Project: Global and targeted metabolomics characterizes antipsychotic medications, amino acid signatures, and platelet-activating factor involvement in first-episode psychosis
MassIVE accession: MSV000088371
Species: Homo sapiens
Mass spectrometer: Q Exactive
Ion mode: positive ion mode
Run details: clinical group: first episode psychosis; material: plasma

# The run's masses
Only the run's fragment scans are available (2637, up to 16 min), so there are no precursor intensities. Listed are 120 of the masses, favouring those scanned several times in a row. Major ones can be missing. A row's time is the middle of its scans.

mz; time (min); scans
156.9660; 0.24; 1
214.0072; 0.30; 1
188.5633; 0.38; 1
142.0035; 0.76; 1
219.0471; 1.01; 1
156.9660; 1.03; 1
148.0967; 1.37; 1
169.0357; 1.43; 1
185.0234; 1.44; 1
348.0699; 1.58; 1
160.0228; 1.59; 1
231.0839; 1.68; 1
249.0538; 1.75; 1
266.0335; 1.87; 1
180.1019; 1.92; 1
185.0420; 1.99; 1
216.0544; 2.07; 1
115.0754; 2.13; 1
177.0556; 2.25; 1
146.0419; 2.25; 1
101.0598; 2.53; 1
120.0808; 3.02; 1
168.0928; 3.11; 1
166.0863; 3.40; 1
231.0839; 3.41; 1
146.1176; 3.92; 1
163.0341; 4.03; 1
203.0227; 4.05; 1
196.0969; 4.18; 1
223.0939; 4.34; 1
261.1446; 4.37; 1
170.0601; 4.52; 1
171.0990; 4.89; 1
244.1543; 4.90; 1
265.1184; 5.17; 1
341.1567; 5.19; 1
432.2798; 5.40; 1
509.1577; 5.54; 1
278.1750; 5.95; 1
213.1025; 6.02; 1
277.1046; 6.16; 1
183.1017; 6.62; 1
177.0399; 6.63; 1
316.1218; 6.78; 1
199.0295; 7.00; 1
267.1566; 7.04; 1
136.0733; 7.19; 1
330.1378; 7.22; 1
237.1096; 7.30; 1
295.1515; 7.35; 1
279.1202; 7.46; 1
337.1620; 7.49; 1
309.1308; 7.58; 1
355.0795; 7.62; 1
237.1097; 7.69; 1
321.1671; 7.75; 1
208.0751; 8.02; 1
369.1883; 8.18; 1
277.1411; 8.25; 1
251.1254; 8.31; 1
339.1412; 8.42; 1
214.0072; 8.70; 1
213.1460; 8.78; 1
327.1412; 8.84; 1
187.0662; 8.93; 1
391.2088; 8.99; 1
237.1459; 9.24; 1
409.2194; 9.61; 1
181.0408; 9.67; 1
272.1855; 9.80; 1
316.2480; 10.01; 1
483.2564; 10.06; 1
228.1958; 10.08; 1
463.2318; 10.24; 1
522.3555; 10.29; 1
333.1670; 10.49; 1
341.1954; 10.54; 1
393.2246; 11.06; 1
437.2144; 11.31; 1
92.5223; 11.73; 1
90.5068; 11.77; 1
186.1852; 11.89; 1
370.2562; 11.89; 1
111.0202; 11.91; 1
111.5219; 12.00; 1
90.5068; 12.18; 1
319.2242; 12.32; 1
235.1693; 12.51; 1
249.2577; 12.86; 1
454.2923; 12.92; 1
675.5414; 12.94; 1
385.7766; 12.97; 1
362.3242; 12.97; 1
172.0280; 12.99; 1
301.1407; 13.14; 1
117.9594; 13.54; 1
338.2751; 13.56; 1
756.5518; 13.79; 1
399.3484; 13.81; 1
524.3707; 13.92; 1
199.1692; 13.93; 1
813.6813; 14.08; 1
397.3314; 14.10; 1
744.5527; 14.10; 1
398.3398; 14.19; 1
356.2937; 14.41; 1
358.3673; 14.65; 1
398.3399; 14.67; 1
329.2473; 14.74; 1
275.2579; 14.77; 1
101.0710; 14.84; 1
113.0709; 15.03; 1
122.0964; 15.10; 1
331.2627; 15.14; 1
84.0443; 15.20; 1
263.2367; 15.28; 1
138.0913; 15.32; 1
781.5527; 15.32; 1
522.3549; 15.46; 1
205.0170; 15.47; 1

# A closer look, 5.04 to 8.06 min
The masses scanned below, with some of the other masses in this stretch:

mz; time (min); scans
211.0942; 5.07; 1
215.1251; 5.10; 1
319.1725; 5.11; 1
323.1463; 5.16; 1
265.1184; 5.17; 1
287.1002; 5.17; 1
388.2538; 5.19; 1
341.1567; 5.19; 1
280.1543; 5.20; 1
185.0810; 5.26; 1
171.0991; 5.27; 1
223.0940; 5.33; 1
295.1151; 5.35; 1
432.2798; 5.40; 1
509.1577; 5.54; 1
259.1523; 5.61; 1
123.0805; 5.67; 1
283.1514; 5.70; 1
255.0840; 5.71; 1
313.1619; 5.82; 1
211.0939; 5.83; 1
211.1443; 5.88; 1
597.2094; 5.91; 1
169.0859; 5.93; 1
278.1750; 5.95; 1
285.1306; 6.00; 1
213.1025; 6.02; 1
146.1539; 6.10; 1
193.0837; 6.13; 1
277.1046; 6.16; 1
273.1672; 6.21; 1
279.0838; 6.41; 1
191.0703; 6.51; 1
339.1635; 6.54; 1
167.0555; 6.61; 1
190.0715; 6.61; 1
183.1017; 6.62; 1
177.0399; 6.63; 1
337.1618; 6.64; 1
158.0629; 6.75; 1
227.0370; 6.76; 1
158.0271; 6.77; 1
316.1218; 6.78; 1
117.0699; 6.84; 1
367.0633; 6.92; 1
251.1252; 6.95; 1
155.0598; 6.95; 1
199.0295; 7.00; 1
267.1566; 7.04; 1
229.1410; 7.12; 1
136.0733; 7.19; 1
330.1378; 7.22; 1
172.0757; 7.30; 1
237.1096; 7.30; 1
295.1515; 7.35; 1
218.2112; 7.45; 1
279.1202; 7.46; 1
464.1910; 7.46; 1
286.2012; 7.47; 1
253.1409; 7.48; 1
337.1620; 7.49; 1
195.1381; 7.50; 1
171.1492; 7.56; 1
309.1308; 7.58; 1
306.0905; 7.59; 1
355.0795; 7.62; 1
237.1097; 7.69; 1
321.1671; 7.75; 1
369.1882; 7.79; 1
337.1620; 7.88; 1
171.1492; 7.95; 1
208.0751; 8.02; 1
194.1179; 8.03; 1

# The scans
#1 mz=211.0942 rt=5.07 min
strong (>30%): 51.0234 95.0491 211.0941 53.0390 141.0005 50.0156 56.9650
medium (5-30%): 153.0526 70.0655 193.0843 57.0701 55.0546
Ion formula probably C9H16NaO4+. This spectrum alone may not be enough to confirm it.
Peak formulas, by exact mass: 50.0156 C4H2+•; 51.0234 C4H3+; 53.0390 C4H5+ (C5H11NaO4 lost); 55.0546 C4H7+ (C5H9NaO4 lost); 57.0701 C4H9+ (C5H7NaO4 lost); 95.0491 C6H7O+; 153.0526 C6H10NaO3+ (C3H6O lost); 193.0843 C9H14NaO3+ (H2O lost); 211.0941 C9H16NaO4+ (precursor)

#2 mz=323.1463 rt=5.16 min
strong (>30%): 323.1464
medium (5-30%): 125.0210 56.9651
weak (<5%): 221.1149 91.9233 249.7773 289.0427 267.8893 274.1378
Likely formula C15H24O6 ([M+Na]+, ion C15H24NaO6+). Likely class: Carboxylic acids and derivatives.
Peak formulas, by exact mass: 125.0210 C4H6NaO3+ (C11H18O3 lost); 221.1149 C11H18NaO3+ (C4H6O3 lost); 323.1464 C15H24NaO6+ (precursor)

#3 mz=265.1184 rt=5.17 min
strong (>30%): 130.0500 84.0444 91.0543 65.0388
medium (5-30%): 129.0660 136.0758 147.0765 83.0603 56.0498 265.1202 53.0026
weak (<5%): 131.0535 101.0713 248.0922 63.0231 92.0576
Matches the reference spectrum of Phenylacetylglutamine. Formula C13H16N2O4, ion [M+H]+, structure NC(=O)CCC(NC(=O)Cc1ccccc1)C(=O)O. (Organic acids and derivatives / Carboxylic acids and derivatives).
Peak formulas, by exact mass: 56.0498 C3H6N+; 83.0603 C4H7N2+ (C9H10O4 lost); 84.0444 C4H6NO+ (C9H11NO3 lost); 91.0543 C7H7+ benzyl/tropylium; 101.0713 C4H9N2O+ (C9H8O3 lost); 129.0660 C5H9N2O2+ (C8H8O2 lost); 130.0500 C5H8NO3+ (C8H9NO lost); 136.0758 C8H10NO+ (C5H7NO3 lost); 147.0765 C5H11N2O3+ (C8H6O lost); 248.0922 C13H14NO4+ (NH3 lost); 265.1202 C13H17N2O4+ (precursor)

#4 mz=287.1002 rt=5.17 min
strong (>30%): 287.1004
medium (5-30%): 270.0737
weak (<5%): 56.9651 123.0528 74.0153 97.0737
Appears at about the same time as scan 3, and the two masses fit one molecule, C13H16N2O4, as [M+H]+ there and [M+Na]+ here. The ion is then C13H16N2NaO4+.
Peak formulas, by exact mass: 97.0737 C3H10N2Na+ (C10H6O4 lost); 123.0528 C4H8N2NaO+ (C9H8O3 lost); 270.0737 C13H13NNaO4+ (NH3 lost); 287.1004 C13H16N2NaO4+ (precursor)

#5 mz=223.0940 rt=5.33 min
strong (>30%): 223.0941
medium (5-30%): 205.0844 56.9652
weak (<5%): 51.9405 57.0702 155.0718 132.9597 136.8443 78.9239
Ion formula probably C10H16NaO4+.

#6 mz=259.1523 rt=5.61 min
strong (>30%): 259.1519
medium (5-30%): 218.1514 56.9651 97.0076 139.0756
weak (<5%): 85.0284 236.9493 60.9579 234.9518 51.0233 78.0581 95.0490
By mass alone: 85.0284 C4H5O2+, 51.0233 C4H3+. Formula: undetermined. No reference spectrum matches.

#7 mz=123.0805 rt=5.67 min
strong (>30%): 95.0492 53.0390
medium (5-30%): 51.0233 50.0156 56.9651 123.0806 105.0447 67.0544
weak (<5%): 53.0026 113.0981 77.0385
Likely formula C8H10O ([M+H]+, ion C8H11O+).
Peak formulas, by exact mass: 50.0156 C4H2+•; 51.0233 C4H3+ (C4H8O lost); 53.0026 C3HO+ (C5H10 lost); 53.0390 C4H5+ (C4H6O lost); 67.0544 C5H7+ (C3H4O lost); 77.0385 C6H5+ (C2H6O lost); 95.0492 C6H7O+ (C2H4 lost); 123.0806 C8H11O+ (precursor)
Structure candidates for C8H10O [M+H]+, most likely first: Ethyl phenyl ether, CCOc1ccccc1, p=0.33; 3-Ethylphenol, CCc1cccc(O)c1, p=0.07; 2-Ethylphenol, CCc1ccccc1O, p=0.05; 4-Ethylphenol, CCc1ccc(O)cc1, p=0.04; other, p=0.51

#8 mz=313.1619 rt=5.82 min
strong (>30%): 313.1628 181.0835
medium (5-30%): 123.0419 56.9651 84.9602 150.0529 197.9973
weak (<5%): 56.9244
Ion formula probably C14H26NaO6+.
Peak formulas, by exact mass: 123.0419 C5H8NaO2+ (C9H18O4 lost); 181.0835 C8H14NaO3+ (C6H12O3 lost); 313.1628 C14H26NaO6+ (precursor)

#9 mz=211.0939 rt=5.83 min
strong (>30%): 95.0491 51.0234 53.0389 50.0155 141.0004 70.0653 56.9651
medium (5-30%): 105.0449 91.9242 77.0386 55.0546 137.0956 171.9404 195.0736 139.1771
By mass alone: 105.0449 C6H5N2+, 70.0653 C4H8N+, 55.0546 C4H7+, 53.0389 C4H5+. Often a marker: 70.0653 (proline immonium); isomers are possible. Candidate ion formulas, none certain: C7H11N6O2+, score 0.20. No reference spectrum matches.

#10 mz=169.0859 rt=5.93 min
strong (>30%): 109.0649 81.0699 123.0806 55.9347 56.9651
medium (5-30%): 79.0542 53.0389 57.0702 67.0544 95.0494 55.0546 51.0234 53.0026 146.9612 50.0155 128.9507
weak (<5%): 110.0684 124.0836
Likely formula C9H12O3 ([M+H]+, ion C9H13O3+).
Peak formulas, by exact mass: 51.0234 C4H3+ (C5H10O3 lost); 53.0026 C3HO+ (C6H12O2 lost); 53.0389 C4H5+ (C5H8O3 lost); 55.0546 C4H7+ (C5H6O3 lost); 57.0702 C4H9+ (C5H4O3 lost); 67.0544 C5H7+ (C4H6O3 lost); 79.0542 C6H7+ (C3H6O3 lost); 81.0699 C6H9+ (C3H4O3 lost); 95.0494 C6H7O+ (C3H6O2 lost); 109.0649 C7H9O+ (C2H4O2 lost); 123.0806 C8H11O+ (CH2O2 lost)

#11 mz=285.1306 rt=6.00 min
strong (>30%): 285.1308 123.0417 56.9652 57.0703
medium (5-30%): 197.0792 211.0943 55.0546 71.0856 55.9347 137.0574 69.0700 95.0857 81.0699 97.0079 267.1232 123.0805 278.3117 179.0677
Ion formula probably C12H22NaO6+.
Peak formulas, by exact mass: 55.0546 C4H7+; 57.0703 C4H9+; 69.0700 C5H9+; 71.0856 C5H11+; 81.0699 C6H9+; 95.0857 C7H11+ (C5H11NaO6 lost); 123.0417 C5H8NaO2+ (C7H14O4 lost); 123.0805 C8H11O+; 137.0574 C6H10NaO2+ (C6H12O4 lost); 179.0677 C8H12NaO3+ (C4H10O3 lost); 197.0792 C8H14NaO4+ (C4H8O2 lost); 211.0943 C9H16NaO4+ (C3H6O2 lost); 285.1308 C12H22NaO6+ (precursor)

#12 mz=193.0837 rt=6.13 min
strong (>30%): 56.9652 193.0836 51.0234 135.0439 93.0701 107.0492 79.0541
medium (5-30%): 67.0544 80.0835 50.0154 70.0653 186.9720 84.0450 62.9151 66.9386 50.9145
By mass alone: 93.0701 C7H9+, 84.0450 C4H6NO+, 79.0541 C6H7+, 70.0653 C4H8N+, 67.0544 C5H7+, 51.0234 C4H3+. Often a marker: 84.0450 (glutamate or glutamine fragment), 70.0653 (proline immonium); isomers are possible. Formula: undetermined. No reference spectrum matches.

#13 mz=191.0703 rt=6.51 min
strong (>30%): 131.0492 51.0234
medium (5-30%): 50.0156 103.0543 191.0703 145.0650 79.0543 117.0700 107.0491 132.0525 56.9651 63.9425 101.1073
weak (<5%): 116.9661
Ion formula C11H11O3+; adduct and structure open.
Peak formulas, by exact mass: 50.0156 C4H2+•; 51.0234 C4H3+ (C7H8O3 lost); 79.0543 C6H7+ (C5H4O3 lost); 103.0543 C8H7+ (C3H4O3 lost); 107.0491 C7H7O+ (C4H4O2 lost); 117.0700 C9H9+ (C2H2O3 lost); 131.0492 C9H7O+ (C2H4O2 lost); 145.0650 C10H9O+ (CH2O2 lost); 191.0703 C11H11O3+ (precursor)

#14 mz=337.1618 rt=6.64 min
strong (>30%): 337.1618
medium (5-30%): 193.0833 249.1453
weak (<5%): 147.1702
Ion formula probably C16H26NaO6+.
Peak formulas, by exact mass: 193.0833 C9H14NaO3+ (C7H12O3 lost); 249.1453 C13H22NaO3+ (C3H4O3 lost); 337.1618 C16H26NaO6+ (precursor)

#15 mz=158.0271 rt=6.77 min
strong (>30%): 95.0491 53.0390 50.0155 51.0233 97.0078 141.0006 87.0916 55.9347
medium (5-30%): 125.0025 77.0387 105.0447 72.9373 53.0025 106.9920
Ion formula C6H8NO2S+; adduct and structure open. Likely class: Benzene and substituted derivatives.
Peak formulas, by exact mass: 50.0155 C4H2+•; 51.0233 C4H3+ (C2H5NO2S lost); 53.0025 C3HO+ (C3H7NOS lost); 53.0390 C4H5+ (C2H3NO2S lost); 77.0387 C6H5+ (H3NO2S lost); 95.0491 C6H7O+ (HNOS lost); 141.0006 C6H5O2S+ (NH3 lost)

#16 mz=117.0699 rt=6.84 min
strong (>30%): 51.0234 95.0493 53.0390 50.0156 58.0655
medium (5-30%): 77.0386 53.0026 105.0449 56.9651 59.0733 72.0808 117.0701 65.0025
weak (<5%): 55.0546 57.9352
Ion formula C9H9+; adduct and structure open.
Peak formulas, by exact mass: 50.0156 C4H2+•; 51.0234 C4H3+ (C5H6 lost); 53.0390 C4H5+ (C5H4 lost); 77.0386 C6H5+ (C3H4 lost); 117.0701 C9H9+ (precursor)

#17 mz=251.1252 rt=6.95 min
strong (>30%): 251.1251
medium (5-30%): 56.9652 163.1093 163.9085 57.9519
Ion formula probably C12H20NaO4+.

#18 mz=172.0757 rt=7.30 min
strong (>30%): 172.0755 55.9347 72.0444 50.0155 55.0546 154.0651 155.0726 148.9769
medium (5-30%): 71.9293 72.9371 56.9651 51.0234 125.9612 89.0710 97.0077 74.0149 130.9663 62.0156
Ion formula probably C11H10NO+.

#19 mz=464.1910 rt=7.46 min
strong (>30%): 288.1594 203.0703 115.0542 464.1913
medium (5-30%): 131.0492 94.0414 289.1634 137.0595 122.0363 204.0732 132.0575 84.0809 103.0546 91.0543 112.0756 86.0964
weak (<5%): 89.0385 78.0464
Likely formula C23H29NO9 ([M+H]+, ion C23H30NO9+). Likely class: Organooxygen compounds.
Peak formulas, by exact mass: 84.0809 C5H10N+; 86.0964 C5H12N+; 89.0385 C7H5+; 91.0543 C7H7+; 94.0414 C6H6O+•; 103.0546 C8H7+; 112.0756 C6H10NO+; 115.0542 C9H7+; 131.0492 C9H7O+; 137.0595 C8H9O2+; 203.0703 C12H11O3+; 288.1594 C17H22NO3+ (C6H8O6 lost); 464.1913 C23H30NO9+ (precursor)
Structure candidates for C23H29NO9 [M+H]+, most likely first: COc1cc(C=CC=CC(=O)N2CCCCC2)ccc1OC1OC(C(=O)O)C(O)C(O)C1O (in silico), p=0.22; other, p=0.78

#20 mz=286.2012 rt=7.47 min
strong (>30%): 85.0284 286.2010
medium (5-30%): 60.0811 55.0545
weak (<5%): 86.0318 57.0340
Lipid: CAR 8:1 (C15H27NO4, [M+H]+). The chain is known only by its carbons and double bonds.
Peak formulas, by exact mass: 55.0545 C4H7+; 57.0340 C3H5O+; 60.0811 C3H10N+; 85.0284 C4H5O2+; 286.2010 C15H28NO4+ (precursor)

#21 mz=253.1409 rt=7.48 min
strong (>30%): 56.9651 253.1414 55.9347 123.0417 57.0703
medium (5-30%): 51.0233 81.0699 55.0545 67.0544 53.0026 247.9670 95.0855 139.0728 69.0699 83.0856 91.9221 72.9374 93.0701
Ion formula probably C12H22NaO4+. This spectrum alone may not be enough to confirm it.
Peak formulas, by exact mass: 51.0233 C4H3+; 53.0026 C3HO+; 55.0545 C4H7+ (C8H15NaO4 lost); 57.0703 C4H9+ (C8H13NaO4 lost); 67.0544 C5H7+ (C7H15NaO4 lost); 69.0699 C5H9+ (C7H13NaO4 lost); 81.0699 C6H9+ (C6H13NaO4 lost); 83.0856 C6H11+ (C6H11NaO4 lost); 93.0701 C7H9+; 95.0855 C7H11+ (C5H11NaO4 lost); 123.0417 C5H8NaO2+ (C7H14O2 lost); 139.0728 C6H12NaO2+ (C6H10O2 lost); 253.1414 C12H22NaO4+ (precursor)

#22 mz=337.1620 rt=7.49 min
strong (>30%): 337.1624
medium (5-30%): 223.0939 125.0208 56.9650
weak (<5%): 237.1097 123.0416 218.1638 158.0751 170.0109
Likely formula C16H26O6 ([M+Na]+, ion C16H26NaO6+).
Peak formulas, by exact mass: 123.0416 C5H8NaO2+; 125.0208 C4H6NaO3+; 223.0939 C10H16NaO4+ (C6H10O2 lost); 237.1097 C11H18NaO4+ (C5H8O2 lost); 337.1624 C16H26NaO6+ (precursor)

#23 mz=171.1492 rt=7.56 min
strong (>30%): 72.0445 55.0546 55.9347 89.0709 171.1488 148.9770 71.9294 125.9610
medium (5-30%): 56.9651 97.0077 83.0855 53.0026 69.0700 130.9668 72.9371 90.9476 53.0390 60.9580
Likely formula C9H18N2O ([M+H]+, ion C9H19N2O+).
Peak formulas, by exact mass: 53.0026 C3HO+; 53.0390 C4H5+ (C5H14N2O lost); 55.0546 C4H7+ (C5H12N2O lost); 69.0700 C5H9+ (C4H10N2O lost); 72.0445 C3H6NO+ (C6H13N lost); 83.0855 C6H11+ (C3H8N2O lost); 89.0709 C3H9N2O+ (C6H10 lost); 171.1488 C9H19N2O+ (precursor)
Structure candidates for C9H18N2O [M+H]+, most likely first: 3-Cyclohexyl-1,1-dimethylurea, CN(C)C(=O)NC1CCCCC1, p=0.30; N,N,4,4,6-pentamethyl-5,6-dihydro-1,3-oxazin-2-amine, CC1CC(C)(C)N=C(N(C)C)O1, p=0.03; other, p=0.67

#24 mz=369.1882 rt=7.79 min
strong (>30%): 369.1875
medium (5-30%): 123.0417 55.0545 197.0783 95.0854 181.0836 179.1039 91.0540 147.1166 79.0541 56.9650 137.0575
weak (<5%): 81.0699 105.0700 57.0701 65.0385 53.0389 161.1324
By mass alone: 161.1324 C12H17+, 147.1166 C11H15+, 105.0700 C8H9+, 95.0854 C7H11+, 91.0540 C7H7+, 81.0699 C6H9+, 79.0541 C6H7+, 65.0385 C5H5+, 57.0701 C4H9+, 55.0545 C4H7+, 53.0389 C4H5+. Often a marker: 91.0540 (benzyl or tropylium); isomers are possible. Candidate ion formulas, none certain: C17H30NaO7+, score 0.12. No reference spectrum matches.

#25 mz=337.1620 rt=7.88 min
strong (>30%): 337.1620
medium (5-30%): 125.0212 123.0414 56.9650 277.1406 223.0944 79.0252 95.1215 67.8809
Likely formula C16H26O6 ([M+Na]+, ion C16H26NaO6+).
Peak formulas, by exact mass: 123.0414 C5H8NaO2+; 125.0212 C4H6NaO3+; 223.0944 C10H16NaO4+ (C6H10O2 lost); 277.1406 C14H22NaO4+ (C2H4O2 lost); 337.1620 C16H26NaO6+ (precursor)

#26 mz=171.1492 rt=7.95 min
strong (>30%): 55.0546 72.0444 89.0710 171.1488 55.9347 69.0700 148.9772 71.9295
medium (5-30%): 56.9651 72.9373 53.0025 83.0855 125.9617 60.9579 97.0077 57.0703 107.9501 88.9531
Likely formula C9H18N2O ([M+H]+, ion C9H19N2O+).
Peak formulas, by exact mass: 53.0025 C3HO+; 55.0546 C4H7+ (C5H12N2O lost); 57.0703 C4H9+ (C5H10N2O lost); 69.0700 C5H9+ (C4H10N2O lost); 72.0444 C3H6NO+ (C6H13N lost); 83.0855 C6H11+ (C3H8N2O lost); 89.0710 C3H9N2O+ (C6H10 lost); 171.1488 C9H19N2O+ (precursor)
Structure candidates for C9H18N2O [M+H]+, most likely first: 3-Cyclohexyl-1,1-dimethylurea, CN(C)C(=O)NC1CCCCC1, p=0.31; N,N,4,4,6-pentamethyl-5,6-dihydro-1,3-oxazin-2-amine, CC1CC(C)(C)N=C(N(C)C)O1, p=0.03; other, p=0.66

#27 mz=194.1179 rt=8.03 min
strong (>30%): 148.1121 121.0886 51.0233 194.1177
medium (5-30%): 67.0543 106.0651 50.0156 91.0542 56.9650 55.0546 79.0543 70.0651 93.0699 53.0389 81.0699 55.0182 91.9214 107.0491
Likely formula C11H15NO2 ([M+H]+, ion C11H16NO2+). Likely class: Carboxylic acids and derivatives.
Peak formulas, by exact mass: 50.0156 C4H2+•; 51.0233 C4H3+ (C7H13NO2 lost); 53.0389 C4H5+ (C7H11NO2 lost); 55.0182 C3H3O+ (C8H13NO lost); 55.0546 C4H7+ (C7H9NO2 lost); 67.0543 C5H7+ (C6H9NO2 lost); 70.0651 C4H8N+ (C7H8O2 lost); 79.0543 C6H7+ (C5H9NO2 lost); 81.0699 C6H9+ (C5H7NO2 lost); 91.0542 C7H7+ (C4H9NO2 lost); 93.0699 C7H9+ (C4H7NO2 lost); 106.0651 C7H8N+ (C4H8O2 lost); 107.0491 C7H7O+ (C4H9NO lost); 121.0886 C8H11N+•; 148.1121 C10H14N+ (CH2O2 lost); 194.1177 C11H16NO2+ (precursor)

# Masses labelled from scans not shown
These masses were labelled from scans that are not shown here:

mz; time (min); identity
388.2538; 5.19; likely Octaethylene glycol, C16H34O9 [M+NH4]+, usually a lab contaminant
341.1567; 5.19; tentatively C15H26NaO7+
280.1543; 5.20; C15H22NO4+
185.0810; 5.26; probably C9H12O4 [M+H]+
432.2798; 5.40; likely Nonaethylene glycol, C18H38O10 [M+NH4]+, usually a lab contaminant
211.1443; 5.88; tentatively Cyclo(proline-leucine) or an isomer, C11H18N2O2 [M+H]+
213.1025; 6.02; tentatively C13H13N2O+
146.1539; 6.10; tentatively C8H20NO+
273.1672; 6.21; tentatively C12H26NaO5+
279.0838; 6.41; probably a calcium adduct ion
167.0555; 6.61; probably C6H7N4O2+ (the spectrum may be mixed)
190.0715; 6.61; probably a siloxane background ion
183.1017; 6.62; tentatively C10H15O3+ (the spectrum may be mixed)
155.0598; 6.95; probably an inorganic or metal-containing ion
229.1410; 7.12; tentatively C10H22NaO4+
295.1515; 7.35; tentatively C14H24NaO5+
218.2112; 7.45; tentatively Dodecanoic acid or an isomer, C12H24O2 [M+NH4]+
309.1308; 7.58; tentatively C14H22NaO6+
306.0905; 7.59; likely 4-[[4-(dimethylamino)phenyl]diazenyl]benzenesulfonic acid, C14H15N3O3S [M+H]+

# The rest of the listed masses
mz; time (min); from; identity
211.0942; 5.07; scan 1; tentatively C9H16NaO4+
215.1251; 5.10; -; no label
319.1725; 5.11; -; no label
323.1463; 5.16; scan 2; probably C15H24O6 [M+Na]+
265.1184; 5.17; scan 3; putatively Phenylacetylglutamine, C13H16N2O4 [M+H]+
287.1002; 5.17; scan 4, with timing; probably [M+Na]+ of the molecule that gives 265.1184 (putatively Phenylacetylglutamine)
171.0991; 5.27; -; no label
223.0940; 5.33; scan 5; tentatively C10H16NaO4+
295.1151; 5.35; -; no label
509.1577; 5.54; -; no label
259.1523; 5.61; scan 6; no label
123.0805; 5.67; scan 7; probably C8H10O [M+H]+
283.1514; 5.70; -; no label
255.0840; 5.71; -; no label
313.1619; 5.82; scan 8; tentatively C14H26NaO6+
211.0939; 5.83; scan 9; no label
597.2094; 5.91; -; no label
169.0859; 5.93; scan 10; probably C9H12O3 [M+H]+
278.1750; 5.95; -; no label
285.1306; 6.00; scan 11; tentatively C12H22NaO6+
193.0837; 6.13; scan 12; no label
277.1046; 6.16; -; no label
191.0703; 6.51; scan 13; C11H11O3+
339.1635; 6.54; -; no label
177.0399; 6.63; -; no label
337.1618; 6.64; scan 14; tentatively C16H26NaO6+
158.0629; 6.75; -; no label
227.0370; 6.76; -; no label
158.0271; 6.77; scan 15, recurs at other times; C6H8NO2S+ (perhaps background, or a peak's tail)
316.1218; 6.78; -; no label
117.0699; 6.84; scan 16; C9H9+
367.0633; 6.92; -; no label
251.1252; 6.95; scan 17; tentatively C12H20NaO4+
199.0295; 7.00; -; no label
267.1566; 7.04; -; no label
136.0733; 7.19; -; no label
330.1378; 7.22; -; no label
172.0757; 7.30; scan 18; tentatively C11H10NO+
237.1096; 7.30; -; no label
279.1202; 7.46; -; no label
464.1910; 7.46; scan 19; probably C23H29NO9 [M+H]+
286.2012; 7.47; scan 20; CAR 8:1, C15H27NO4 [M+H]+
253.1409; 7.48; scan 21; tentatively C12H22NaO4+
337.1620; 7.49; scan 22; probably C16H26O6 [M+Na]+
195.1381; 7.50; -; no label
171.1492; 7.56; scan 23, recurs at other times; probably C9H18N2O [M+H]+ (perhaps background, or a peak's tail)
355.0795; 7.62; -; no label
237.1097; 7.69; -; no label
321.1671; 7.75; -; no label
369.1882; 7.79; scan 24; no label
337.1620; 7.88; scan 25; probably C16H26O6 [M+Na]+
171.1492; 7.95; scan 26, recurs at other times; probably C9H18N2O [M+H]+ (perhaps background, or a peak's tail)
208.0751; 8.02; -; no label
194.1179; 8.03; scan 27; probably C11H15NO2 [M+H]+

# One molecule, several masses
- At 5.17 min, 2 masses probably come from one molecule, putatively Phenylacetylglutamine (C13H16N2O4): 265.1184 [M+H]+ and 287.1002 [M+Na]+.